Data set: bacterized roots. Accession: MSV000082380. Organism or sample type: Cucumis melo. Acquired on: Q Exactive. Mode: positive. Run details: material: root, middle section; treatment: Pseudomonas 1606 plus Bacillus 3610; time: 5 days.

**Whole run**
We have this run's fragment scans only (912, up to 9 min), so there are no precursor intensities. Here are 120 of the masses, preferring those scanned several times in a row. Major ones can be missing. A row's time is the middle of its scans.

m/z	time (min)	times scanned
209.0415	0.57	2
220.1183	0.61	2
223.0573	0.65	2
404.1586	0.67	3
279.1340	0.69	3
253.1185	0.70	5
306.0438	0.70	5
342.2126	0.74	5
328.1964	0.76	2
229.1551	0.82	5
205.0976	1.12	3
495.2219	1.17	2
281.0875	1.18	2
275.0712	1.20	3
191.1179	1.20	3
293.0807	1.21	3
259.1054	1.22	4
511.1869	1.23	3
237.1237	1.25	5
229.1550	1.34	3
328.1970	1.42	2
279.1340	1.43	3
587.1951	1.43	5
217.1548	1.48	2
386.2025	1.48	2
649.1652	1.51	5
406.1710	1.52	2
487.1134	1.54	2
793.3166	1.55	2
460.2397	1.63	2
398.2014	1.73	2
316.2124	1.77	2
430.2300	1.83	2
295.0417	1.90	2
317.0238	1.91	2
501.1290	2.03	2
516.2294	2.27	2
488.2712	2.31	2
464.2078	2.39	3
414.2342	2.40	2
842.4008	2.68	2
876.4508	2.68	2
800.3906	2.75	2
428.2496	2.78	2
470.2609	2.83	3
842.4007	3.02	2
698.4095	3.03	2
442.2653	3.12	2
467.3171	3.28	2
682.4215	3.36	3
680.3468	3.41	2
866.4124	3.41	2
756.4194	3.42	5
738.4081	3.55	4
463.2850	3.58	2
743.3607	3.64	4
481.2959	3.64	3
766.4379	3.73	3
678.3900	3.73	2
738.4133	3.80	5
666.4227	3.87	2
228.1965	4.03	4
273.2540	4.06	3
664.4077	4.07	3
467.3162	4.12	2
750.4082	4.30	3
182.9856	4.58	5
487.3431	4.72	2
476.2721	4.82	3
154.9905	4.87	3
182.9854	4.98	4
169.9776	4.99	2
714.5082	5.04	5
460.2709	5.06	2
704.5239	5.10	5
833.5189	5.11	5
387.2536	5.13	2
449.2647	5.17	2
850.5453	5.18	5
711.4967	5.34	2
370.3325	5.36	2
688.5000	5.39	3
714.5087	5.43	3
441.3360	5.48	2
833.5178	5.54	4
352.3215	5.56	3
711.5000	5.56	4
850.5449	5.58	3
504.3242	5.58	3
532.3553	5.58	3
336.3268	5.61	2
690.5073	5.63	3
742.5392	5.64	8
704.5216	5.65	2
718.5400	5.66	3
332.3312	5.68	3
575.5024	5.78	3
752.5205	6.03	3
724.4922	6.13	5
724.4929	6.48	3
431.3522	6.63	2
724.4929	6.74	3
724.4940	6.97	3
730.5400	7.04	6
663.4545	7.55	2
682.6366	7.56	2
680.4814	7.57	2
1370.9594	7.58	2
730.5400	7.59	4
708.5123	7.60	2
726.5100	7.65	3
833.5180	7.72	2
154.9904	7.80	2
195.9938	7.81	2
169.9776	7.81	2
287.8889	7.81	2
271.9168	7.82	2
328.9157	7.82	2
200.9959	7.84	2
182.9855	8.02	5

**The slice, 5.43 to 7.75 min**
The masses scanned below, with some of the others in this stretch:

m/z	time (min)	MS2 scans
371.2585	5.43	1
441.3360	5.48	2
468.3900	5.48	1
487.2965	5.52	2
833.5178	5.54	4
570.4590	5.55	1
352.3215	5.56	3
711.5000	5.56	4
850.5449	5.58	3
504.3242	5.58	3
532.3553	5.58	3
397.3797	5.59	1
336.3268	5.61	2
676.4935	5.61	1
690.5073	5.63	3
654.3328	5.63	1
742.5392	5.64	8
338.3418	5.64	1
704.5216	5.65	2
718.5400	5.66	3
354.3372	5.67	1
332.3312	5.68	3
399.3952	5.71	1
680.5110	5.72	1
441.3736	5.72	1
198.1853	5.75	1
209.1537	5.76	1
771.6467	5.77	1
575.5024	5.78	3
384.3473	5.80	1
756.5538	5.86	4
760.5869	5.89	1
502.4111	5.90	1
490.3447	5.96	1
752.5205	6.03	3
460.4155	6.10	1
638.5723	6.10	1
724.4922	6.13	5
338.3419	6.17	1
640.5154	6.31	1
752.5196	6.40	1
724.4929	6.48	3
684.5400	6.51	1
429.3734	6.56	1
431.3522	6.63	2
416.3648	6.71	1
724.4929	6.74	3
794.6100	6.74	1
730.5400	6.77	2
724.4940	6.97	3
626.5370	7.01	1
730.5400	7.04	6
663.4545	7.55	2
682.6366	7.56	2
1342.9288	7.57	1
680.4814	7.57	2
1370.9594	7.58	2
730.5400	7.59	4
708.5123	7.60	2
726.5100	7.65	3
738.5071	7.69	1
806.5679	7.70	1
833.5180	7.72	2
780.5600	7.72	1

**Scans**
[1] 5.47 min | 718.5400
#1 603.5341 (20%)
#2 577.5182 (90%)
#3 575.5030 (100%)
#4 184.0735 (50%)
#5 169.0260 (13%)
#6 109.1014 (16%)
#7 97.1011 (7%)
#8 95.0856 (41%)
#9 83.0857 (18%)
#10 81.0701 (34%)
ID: The ion is C39H77NO8P+. Confidence 0.99.
Peak assignments:
81.0701 C6H9+
83.0857 C6H11+
95.0856 C7H11+
97.1011 C7H13+
109.1014 C8H13+
169.0260 C4H10O5P+
184.0735 C5H15NO4P+
575.5030 C37H67O4+
577.5182 C37H69O4+

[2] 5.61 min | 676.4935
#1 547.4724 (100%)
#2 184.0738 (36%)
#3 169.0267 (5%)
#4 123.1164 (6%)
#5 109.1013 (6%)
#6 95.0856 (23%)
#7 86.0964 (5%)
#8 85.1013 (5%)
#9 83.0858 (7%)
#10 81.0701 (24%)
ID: The ion is C36H71NO8P+. Confidence 0.97.
Peak assignments:
81.0701 C6H9+
83.0858 C6H11+
85.1013 C6H13+
95.0856 C7H11+
109.1013 C8H13+
123.1164 C9H15+
169.0267 C4H10O5P+
184.0738 C5H15NO4P+
547.4724 C35H63O4+

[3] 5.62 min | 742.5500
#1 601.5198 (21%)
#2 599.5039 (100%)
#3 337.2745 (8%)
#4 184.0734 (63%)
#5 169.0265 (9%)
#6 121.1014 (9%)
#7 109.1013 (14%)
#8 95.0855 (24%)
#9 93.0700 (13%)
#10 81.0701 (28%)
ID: Small ions: 121.1014 C9H13+, 109.1013 C8H13+, 95.0855 C7H11+, 93.0700 C7H9+, 81.0701 C6H9+.

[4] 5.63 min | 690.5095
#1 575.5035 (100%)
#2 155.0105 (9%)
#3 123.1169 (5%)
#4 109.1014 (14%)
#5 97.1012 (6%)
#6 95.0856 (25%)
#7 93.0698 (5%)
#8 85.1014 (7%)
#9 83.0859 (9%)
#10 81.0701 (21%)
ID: The ion is C37H73NO8P+. Confidence 1.00.
Peak assignments:
81.0701 C6H9+
83.0859 C6H11+
85.1014 C6H13+
93.0698 C7H9+
95.0856 C7H11+
97.1012 C7H13+
109.1014 C8H13+
123.1169 C9H15+
155.0105 C3H8O5P+

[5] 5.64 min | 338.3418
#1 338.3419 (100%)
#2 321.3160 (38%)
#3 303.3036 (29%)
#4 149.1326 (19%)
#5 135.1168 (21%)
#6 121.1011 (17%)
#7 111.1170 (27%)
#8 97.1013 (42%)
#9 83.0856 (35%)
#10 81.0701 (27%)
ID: Ion C22H44NO+, likely [M+H]+ of C22H43NO; structure open. Confidence 0.95.
Peak assignments:
81.0701 C6H9+
83.0856 C6H11+
97.1013 C7H13+
111.1170 C8H15+
121.1011 C9H13+
135.1168 C10H15+
149.1326 C11H17+
303.3036 C22H39+ loss of H2O + NH3
321.3160 C22H41O+ loss of NH3
338.3419 C22H44NO+ precursor

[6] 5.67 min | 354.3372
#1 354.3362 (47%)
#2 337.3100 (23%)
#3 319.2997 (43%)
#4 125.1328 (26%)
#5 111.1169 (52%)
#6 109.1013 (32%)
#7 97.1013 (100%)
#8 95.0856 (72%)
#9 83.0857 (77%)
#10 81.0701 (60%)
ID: The ion is C22H44NO2+. Confidence 0.96.
Peak assignments:
81.0701 C6H9+
83.0857 C6H11+
95.0856 C7H11+
97.1013 C7H13+
109.1013 C8H13+
111.1169 C8H15+
125.1328 C9H17+
319.2997 C22H39O+ loss of H2O + NH3
337.3100 C22H41O2+ loss of NH3
354.3362 C22H44NO2+ precursor

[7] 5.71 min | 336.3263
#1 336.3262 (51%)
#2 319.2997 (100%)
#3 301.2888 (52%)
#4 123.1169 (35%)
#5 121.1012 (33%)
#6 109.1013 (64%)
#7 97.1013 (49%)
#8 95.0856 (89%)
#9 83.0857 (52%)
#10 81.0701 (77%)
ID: The ion is C22H42NO+. Confidence 0.99.
Peak assignments:
81.0701 C6H9+
83.0857 C6H11+
95.0856 C7H11+
97.1013 C7H13+
109.1013 C8H13+
121.1012 C9H13+
123.1169 C9H15+
301.2888 C22H37+ loss of H2O + NH3
319.2997 C22H39O+ loss of NH3
336.3262 C22H42NO+ precursor

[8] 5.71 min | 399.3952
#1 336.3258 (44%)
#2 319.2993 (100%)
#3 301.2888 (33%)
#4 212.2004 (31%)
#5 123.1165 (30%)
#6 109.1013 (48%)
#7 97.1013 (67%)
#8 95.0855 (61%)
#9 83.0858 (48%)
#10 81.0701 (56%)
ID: Tentative formulas, best first: C24H51N2O2+ 0.49. Small ions: 123.1165 C9H15+, 109.1013 C8H13+, 97.1013 C7H13+, 95.0855 C7H11+, 83.0858 C6H11+, 81.0701 C6H9+.

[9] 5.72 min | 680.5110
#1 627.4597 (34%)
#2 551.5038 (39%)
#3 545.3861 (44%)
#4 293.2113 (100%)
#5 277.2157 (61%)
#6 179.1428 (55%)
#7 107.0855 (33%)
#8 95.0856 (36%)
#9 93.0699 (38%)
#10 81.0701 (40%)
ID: Tentative formulas, best first: C39H70NO8+ 0.80. The first would be C39H69NO8 as [M+H]+. If C39H70NO8+: assigned product ions: 551.5038 C35H67O4+, 293.2113 C18H29O3+, 277.2157 C18H29O2+, 179.1428 C12H19O+, 107.0855 C8H11+, 95.0856 C7H11+, 93.0699 C7H9+, 81.0701 C6H9+.

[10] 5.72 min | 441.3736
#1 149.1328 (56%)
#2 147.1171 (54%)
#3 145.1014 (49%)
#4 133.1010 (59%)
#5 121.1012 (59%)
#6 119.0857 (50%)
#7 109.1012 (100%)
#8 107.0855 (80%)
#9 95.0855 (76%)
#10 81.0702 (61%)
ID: The ion is C30H49O2+. Confidence 1.00. Likely class: Prenol lipids.
Peak assignments:
81.0702 C6H9+
95.0855 C7H11+
107.0855 C8H11+
109.1012 C8H13+
119.0857 C9H11+
121.1012 C9H13+
133.1010 C10H13+
145.1014 C11H13+
147.1171 C11H15+
149.1328 C11H17+

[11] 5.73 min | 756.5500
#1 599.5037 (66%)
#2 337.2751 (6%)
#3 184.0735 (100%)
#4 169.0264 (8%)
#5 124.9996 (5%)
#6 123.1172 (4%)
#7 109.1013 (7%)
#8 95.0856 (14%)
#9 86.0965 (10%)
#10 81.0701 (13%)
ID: [M+H]+ of C42H78NO8P; a weak lead is PE-NMe(16:1(9Z)/20:2(11Z,14Z)), CCCCCC=CCC=CCCCCCCCCCC(=O)OC(COC(=O)CCCCCCCC=CCCCCCC)COP(=O)(O)OCCNC or something close to it. Confidence 0.51. Likely class: Glycerophospholipids.
Peak assignments:
81.0701 C6H9+
86.0965 C5H12N+
95.0856 C7H11+
109.1013 C8H13+
123.1172 C9H15+
124.9996 C2H6O4P+
169.0264 C4H10O5P+
184.0735 C5H15NO4P+
337.2751 C21H37O3+
599.5037 C39H67O4+

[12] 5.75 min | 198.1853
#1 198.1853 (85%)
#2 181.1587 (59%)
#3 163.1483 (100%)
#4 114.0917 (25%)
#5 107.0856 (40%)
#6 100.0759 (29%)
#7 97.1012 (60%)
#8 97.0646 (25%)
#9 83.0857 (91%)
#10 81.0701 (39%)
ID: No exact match. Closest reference: 3-hydroxylauric acid, CCCCCCCCCC(O)CC(=O)O ([M+H-H2O]+ 199.1693), shifted by -0.9840 (+HN -O). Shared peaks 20, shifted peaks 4. That gives C12H24NO+. Reads as O replaced by NH (such as acid to amide).
Peak assignments:
81.0701 C6H9+
83.0857 C6H11+
97.0646 C6H9O+
97.1012 C7H13+
100.0759 C5H10NO+ loss of C7H14
107.0856 C8H11+
114.0917 C6H12NO+ loss of C6H12
163.1483 C12H19+ loss of H2O + NH3
181.1587 C12H21O+ loss of NH3
198.1853 C12H24NO+ precursor

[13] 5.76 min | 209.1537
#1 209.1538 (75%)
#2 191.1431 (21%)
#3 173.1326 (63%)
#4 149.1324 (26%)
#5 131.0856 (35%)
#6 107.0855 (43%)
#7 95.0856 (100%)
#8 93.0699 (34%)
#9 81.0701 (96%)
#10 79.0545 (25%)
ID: The ion is C13H21O2+. Confidence 1.00.
Peak assignments:
79.0545 C6H7+
81.0701 C6H9+
93.0699 C7H9+
95.0856 C7H11+
107.0855 C8H11+
131.0856 C10H11+
149.1324 C11H17+ loss of C2H4O2
173.1326 C13H17+ loss of 2 H2O
191.1431 C13H19O+ loss of H2O
209.1538 C13H21O2+ precursor

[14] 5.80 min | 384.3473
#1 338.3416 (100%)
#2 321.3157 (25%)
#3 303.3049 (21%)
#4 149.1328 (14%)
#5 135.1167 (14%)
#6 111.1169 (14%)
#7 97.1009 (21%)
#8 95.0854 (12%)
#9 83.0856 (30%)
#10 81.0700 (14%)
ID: Ion C23H46NO3+, likely [M+H]+ of C23H45NO3; structure open. Confidence 0.97.
Ranked candidates for C23H45NO3 [M+H]+:
23-amino-23-oxotricosanoic acid, NC(=O)CCCCCCCCCCCCCCCCCCCCCC(=O)O, p=0.14
other, p=0.86
Peak assignments:
81.0700 C6H9+
83.0856 C6H11+
95.0854 C7H11+
97.1009 C7H13+
111.1169 C8H15+
135.1167 C10H15+
149.1328 C11H17+
303.3049 C22H39+
321.3157 C22H41O+ loss of CH5NO2
338.3416 C22H44NO+ loss of CH2O2

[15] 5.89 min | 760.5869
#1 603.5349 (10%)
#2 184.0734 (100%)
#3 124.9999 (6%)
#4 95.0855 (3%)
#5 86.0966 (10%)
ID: PC 34:1, C42H82NO8P, [M+H]+; phosphatidylcholine by its class-specific fragments.
Peak assignments:
86.0966 C5H12N+
124.9999 C2H6O4P+
184.0734 C5H15NO4P+
603.5349 C39H71O4+

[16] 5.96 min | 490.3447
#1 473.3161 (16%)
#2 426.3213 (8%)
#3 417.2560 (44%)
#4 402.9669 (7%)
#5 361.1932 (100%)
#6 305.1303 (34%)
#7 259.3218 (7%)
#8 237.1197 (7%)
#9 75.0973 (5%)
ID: Tentative composition C29H49NO3P+. Confidence 0.78. Likely class: Benzene and substituted derivatives.
Peak assignments:
305.1303 C17H22O3P+
361.1932 C21H30O3P+
417.2560 C25H38O3P+ loss of C4H11N

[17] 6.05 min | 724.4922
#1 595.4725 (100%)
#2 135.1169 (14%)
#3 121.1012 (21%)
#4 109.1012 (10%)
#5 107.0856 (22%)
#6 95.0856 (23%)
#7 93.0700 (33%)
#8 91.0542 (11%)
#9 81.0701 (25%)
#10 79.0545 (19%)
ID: The ion is C38H72NNaO8P+. This ion alone may not settle the call. Confidence 0.91.
Peak assignments:
79.0545 C6H7+
81.0701 C6H9+
91.0542 C7H7+
93.0700 C7H9+
95.0856 C7H11+
107.0856 C8H11+
109.1012 C8H13+
121.1012 C9H13+
135.1169 C10H15+

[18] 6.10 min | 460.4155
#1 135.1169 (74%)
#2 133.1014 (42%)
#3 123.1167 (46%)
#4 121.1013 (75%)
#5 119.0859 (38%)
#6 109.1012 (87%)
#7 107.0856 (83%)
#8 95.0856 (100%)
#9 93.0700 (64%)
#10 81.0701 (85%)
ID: Ion C30H54NO2+, likely [M+NH4]+ of C30H50O2; structure open. Confidence 0.95.
Ranked candidates for C30H50O2 [M+NH4]+:
diepoxysqualene, CC(=CCCC=C(C)CCC=C(C)CCC1OC1(C)C)CCC=C(C)CCC1OC1(C)C, p=0.20
CC(=CCCC=C(C)CCC1OC1(C)C)CCC=C(C)CCC=C(C)CCC1OC1(C)C, p=0.03
other, p=0.77
Peak assignments:
81.0701 C6H9+
93.0700 C7H9+
95.0856 C7H11+
107.0856 C8H11+
109.1012 C8H13+
119.0859 C9H11+
121.1013 C9H13+
123.1167 C9H15+
133.1014 C10H13+
135.1169 C10H15+

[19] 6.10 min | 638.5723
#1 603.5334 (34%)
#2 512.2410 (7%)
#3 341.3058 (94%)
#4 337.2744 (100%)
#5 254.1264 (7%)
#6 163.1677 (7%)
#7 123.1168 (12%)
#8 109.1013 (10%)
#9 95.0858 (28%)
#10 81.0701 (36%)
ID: Fragments are those of a diacylglycerol. Mass fits DG 18:0_18:2, C39H72O5, as [M+NH4]+.
Peak assignments:
81.0701 C6H9+
95.0858 C7H11+
109.1013 C8H13+
123.1168 C9H15+
337.2744 C21H37O3+
341.3058 C21H41O3+
603.5334 C39H71O4+ loss of H2O + NH3

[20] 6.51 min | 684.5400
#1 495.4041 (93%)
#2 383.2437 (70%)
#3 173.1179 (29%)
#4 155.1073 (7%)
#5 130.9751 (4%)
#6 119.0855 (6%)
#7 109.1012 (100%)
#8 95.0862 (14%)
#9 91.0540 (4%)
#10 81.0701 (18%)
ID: Tentative composition C39H74NO8+.
Peak assignments:
81.0701 C6H9+
91.0540 C7H7+
95.0862 C7H11+
109.1012 C8H13+
119.0855 C9H11+
155.1073 C9H15O2+
173.1179 C9H17O3+
383.2437 C21H35O6+
495.4041 C30H55O5+

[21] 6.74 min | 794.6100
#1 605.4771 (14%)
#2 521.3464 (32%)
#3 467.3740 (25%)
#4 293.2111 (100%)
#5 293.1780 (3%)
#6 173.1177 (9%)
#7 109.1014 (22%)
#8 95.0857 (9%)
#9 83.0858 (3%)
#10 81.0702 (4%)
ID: Small ions: 173.1177 C9H17O3+, 109.1014 C8H13+, 95.0857 C7H11+.

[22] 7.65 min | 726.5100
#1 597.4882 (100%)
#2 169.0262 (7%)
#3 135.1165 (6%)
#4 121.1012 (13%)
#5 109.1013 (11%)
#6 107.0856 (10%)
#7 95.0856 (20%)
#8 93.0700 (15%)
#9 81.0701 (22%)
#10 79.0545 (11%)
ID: [M+NH4]+ of C40H69O8P; a weak lead is CCC=CCC=CCC=CCCCCCCCC(=O)OC(COC(=O)CCCCCCCC=CCC=CCCCCC)COP(=O)(O)OC or something close to it. Confidence 0.66. Likely class: Glycerophospholipids.
Peak assignments:
79.0545 C6H7+
81.0701 C6H9+
93.0700 C7H9+
95.0856 C7H11+
107.0856 C8H11+
109.1013 C8H13+
121.1012 C9H13+
135.1165 C10H15+
169.0262 C4H10O5P+

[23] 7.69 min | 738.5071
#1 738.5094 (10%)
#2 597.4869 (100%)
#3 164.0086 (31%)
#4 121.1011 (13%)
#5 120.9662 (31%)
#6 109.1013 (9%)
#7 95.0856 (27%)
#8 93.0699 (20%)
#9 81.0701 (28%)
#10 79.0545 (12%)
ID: Probably PE 34:2, C39H74NO8P, as [M+Na]+. This ion alone may not settle the call. Confidence 0.87.
Peak assignments:
79.0545 C6H7+
81.0701 C6H9+
93.0699 C7H9+
95.0856 C7H11+
109.1013 C8H13+
121.1011 C9H13+
164.0086 C2H8NNaO4P+
738.5094 C39H74NNaO8P+ precursor

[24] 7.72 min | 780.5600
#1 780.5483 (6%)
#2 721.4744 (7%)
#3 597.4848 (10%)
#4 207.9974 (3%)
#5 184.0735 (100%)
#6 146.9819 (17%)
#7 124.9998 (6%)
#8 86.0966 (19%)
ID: Probably PC 36:5, C44H78NO8P, as [M+H]+. Confidence 0.82.
Peak assignments:
86.0966 C5H12N+
124.9998 C2H6O4P+
184.0735 C5H15NO4P+
597.4848 C32H70O7P+
780.5483 C44H79NO8P+ precursor

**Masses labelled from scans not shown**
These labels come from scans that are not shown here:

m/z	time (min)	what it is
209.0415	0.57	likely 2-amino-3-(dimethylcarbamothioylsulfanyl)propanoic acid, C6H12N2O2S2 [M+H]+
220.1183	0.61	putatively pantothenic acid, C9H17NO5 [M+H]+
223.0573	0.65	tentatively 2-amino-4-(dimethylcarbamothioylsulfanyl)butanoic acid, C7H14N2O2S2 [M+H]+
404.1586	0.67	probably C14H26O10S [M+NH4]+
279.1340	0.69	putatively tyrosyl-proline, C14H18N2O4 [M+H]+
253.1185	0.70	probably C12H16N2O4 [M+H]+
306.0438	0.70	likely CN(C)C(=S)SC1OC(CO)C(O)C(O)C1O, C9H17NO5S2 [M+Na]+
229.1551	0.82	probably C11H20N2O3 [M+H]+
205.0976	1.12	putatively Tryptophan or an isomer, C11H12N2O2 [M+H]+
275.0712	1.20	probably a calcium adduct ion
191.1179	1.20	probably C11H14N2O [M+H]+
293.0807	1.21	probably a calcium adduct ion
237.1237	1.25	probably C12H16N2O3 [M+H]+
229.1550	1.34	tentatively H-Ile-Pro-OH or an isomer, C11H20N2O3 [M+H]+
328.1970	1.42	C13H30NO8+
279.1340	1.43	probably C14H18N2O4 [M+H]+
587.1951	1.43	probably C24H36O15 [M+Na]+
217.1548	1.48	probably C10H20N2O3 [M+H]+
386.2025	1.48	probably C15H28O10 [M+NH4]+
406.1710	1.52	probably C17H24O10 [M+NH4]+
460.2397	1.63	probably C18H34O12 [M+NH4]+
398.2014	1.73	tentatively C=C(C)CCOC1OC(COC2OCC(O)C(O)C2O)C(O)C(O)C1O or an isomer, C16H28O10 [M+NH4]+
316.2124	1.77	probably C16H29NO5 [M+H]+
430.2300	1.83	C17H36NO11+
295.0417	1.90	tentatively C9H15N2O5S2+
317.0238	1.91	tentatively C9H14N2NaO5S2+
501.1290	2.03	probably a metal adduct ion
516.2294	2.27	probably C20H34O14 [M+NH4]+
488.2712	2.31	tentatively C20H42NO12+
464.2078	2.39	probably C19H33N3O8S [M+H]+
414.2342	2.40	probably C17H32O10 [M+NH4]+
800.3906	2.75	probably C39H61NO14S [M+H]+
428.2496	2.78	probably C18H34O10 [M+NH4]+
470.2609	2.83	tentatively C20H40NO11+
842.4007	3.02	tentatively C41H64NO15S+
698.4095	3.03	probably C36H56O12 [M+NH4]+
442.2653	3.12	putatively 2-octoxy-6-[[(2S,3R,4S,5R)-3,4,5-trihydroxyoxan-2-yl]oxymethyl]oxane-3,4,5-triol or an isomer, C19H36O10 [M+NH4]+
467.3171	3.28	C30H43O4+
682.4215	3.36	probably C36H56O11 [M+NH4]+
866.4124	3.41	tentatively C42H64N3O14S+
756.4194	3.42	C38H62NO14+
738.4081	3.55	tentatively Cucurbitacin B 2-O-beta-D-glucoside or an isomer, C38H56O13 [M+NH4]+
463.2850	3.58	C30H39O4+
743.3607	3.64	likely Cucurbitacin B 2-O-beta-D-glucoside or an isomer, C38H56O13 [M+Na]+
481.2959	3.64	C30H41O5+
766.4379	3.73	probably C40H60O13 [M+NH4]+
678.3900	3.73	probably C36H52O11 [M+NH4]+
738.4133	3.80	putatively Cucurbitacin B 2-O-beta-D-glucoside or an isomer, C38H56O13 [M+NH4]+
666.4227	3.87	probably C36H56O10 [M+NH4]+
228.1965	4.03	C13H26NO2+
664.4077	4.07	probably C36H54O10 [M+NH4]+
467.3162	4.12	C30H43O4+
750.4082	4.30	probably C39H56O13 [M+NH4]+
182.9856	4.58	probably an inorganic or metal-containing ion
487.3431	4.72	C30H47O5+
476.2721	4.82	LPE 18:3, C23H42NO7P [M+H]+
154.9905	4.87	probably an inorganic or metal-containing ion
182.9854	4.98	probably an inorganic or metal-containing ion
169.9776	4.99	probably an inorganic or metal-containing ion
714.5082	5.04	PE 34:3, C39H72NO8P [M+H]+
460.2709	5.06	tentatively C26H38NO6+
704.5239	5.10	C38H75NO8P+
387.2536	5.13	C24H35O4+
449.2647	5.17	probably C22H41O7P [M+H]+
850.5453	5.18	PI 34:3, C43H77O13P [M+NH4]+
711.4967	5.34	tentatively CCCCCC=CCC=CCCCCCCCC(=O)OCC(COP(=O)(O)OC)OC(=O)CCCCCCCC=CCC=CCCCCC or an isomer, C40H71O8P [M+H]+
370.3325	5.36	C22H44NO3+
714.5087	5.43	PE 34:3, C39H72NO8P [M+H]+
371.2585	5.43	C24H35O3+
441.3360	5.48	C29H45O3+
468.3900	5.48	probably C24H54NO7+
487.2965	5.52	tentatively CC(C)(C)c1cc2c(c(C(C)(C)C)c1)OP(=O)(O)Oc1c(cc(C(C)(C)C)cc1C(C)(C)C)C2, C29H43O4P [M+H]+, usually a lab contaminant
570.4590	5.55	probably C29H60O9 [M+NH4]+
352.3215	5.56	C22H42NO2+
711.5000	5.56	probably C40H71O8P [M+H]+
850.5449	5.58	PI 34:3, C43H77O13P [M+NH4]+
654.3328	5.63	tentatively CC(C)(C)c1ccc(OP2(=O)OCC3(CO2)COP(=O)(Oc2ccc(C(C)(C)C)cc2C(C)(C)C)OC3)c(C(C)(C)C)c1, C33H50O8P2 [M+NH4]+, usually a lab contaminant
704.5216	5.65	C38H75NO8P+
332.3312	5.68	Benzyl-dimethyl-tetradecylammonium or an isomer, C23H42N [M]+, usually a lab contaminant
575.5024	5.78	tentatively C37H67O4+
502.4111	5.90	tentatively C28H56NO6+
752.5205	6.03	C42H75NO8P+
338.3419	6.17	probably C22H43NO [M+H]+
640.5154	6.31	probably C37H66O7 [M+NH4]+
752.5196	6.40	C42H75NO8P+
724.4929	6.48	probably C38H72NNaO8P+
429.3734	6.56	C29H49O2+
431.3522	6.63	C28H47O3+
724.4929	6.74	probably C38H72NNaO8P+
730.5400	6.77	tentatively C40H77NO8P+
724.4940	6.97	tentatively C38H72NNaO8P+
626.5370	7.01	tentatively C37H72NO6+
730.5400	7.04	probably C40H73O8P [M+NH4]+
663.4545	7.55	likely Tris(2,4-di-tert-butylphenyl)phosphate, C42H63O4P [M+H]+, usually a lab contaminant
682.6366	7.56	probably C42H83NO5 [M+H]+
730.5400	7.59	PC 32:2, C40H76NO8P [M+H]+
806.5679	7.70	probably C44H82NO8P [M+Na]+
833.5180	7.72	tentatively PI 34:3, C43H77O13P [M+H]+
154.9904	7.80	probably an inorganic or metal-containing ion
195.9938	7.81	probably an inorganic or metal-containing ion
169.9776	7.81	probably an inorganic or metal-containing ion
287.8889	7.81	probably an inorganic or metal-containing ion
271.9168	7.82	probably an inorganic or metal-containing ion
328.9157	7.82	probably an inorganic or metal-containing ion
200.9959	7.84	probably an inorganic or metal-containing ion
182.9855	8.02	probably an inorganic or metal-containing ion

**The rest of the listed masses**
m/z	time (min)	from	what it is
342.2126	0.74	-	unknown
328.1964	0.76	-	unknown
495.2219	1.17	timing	probably [2M+Na]+ of the molecule that gives 237.1237 (C12H16N2O3)
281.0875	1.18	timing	probably [M+2Na-H]+ of the molecule that gives 237.1237 (C12H16N2O3)
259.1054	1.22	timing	probably [M+Na]+ of the molecule that gives 237.1237 (C12H16N2O3)
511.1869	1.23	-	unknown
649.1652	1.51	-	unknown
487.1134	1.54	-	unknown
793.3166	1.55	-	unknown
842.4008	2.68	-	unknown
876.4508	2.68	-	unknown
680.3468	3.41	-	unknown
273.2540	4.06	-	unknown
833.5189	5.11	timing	probably [M+H]+ of the molecule that gives 850.5453 (PI 34:3)
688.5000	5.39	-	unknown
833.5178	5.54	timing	probably [M+H]+ of the molecule that gives 850.5449 (PI 34:3)
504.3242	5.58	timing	probably [M+NH4]+ of the molecule that gives 487.2965 (C29H43O4P), usually a lab contaminant
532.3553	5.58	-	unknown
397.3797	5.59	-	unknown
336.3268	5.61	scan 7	C22H42NO+
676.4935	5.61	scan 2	C36H71NO8P+
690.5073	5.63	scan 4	C37H73NO8P+
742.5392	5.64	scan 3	unknown
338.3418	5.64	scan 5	probably C22H43NO [M+H]+
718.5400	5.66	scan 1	C39H77NO8P+
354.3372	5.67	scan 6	C22H44NO2+
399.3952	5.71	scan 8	unknown
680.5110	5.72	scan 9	unknown
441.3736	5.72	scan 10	C30H49O2+
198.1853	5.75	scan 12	C12H24NO+
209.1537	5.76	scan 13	C13H21O2+
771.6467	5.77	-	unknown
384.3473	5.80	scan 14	probably C23H45NO3 [M+H]+
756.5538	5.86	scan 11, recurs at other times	tentatively PE-NMe(16:1(9Z)/20:2(11Z,14Z)) or an isomer, C42H78NO8P [M+H]+ (perhaps background, or a peak's tail)
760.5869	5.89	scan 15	PC 34:1, C42H82NO8P [M+H]+
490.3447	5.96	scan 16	tentatively C29H49NO3P+
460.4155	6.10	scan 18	probably C30H50O2 [M+NH4]+
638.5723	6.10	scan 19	DG 18:0_18:2, C39H72O5 [M+NH4]+
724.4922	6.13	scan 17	probably C38H72NNaO8P+
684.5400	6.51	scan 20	tentatively C39H74NO8+
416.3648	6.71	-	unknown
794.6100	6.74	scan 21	unknown
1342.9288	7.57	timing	probably [2M+NH4]+ of the molecule that gives 663.4545 (likely Tris(2,4-di-tert-butylphenyl)phosphate), usually a lab contaminant
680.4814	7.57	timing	probably [M+NH4]+ of the molecule that gives 663.4545 (likely Tris(2,4-di-tert-butylphenyl)phosphate), usually a lab contaminant
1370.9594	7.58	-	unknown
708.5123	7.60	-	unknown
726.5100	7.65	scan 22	tentatively CCC=CCC=CCC=CCCCCCCCC(=O)OC(COC(=O)CCCCCCCC=CCC=CCCCCC)COP(=O)(O)OC or an isomer, C40H69O8P [M+NH4]+
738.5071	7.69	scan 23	likely PE 34:2, C39H74NO8P [M+Na]+
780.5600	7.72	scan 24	likely PC 36:5, C44H78NO8P [M+H]+

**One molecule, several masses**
- At 1.25 min, 4 masses probably come from one molecule, C12H16N2O3: 237.1237 [M+H]+, 259.1054 [M+Na]+, 281.0875 [M+2Na-H]+ and 495.2219 [2M+Na]+.
- At 5.18 min, 2 masses probably come from one molecule, PI 34:3 (C43H77O13P): 850.5453 [M+NH4]+ and 833.5189 [M+H]+.
- At 5.52 min, 2 masses probably come from one molecule, tentatively CC(C)(C)c1cc2c(c(C(C)(C)C)c1)OP(=O)(O)Oc1c(cc(C(C)(C)C)cc1C(C)(C)C)C2 (C29H43O4P), usually a lab contaminant: 487.2965 [M+H]+ and 504.3242 [M+NH4]+.
- At 5.58 min, 2 masses probably come from one molecule, PI 34:3 (C43H77O13P): 850.5449 [M+NH4]+ and 833.5178 [M+H]+.
- At 7.55 min, 3 masses probably come from one molecule, likely Tris(2,4-di-tert-butylphenyl)phosphate (C42H63O4P), usually a lab contaminant: 663.4545 [M+H]+, 680.4814 [M+NH4]+ and 1342.9288 [2M+NH4]+.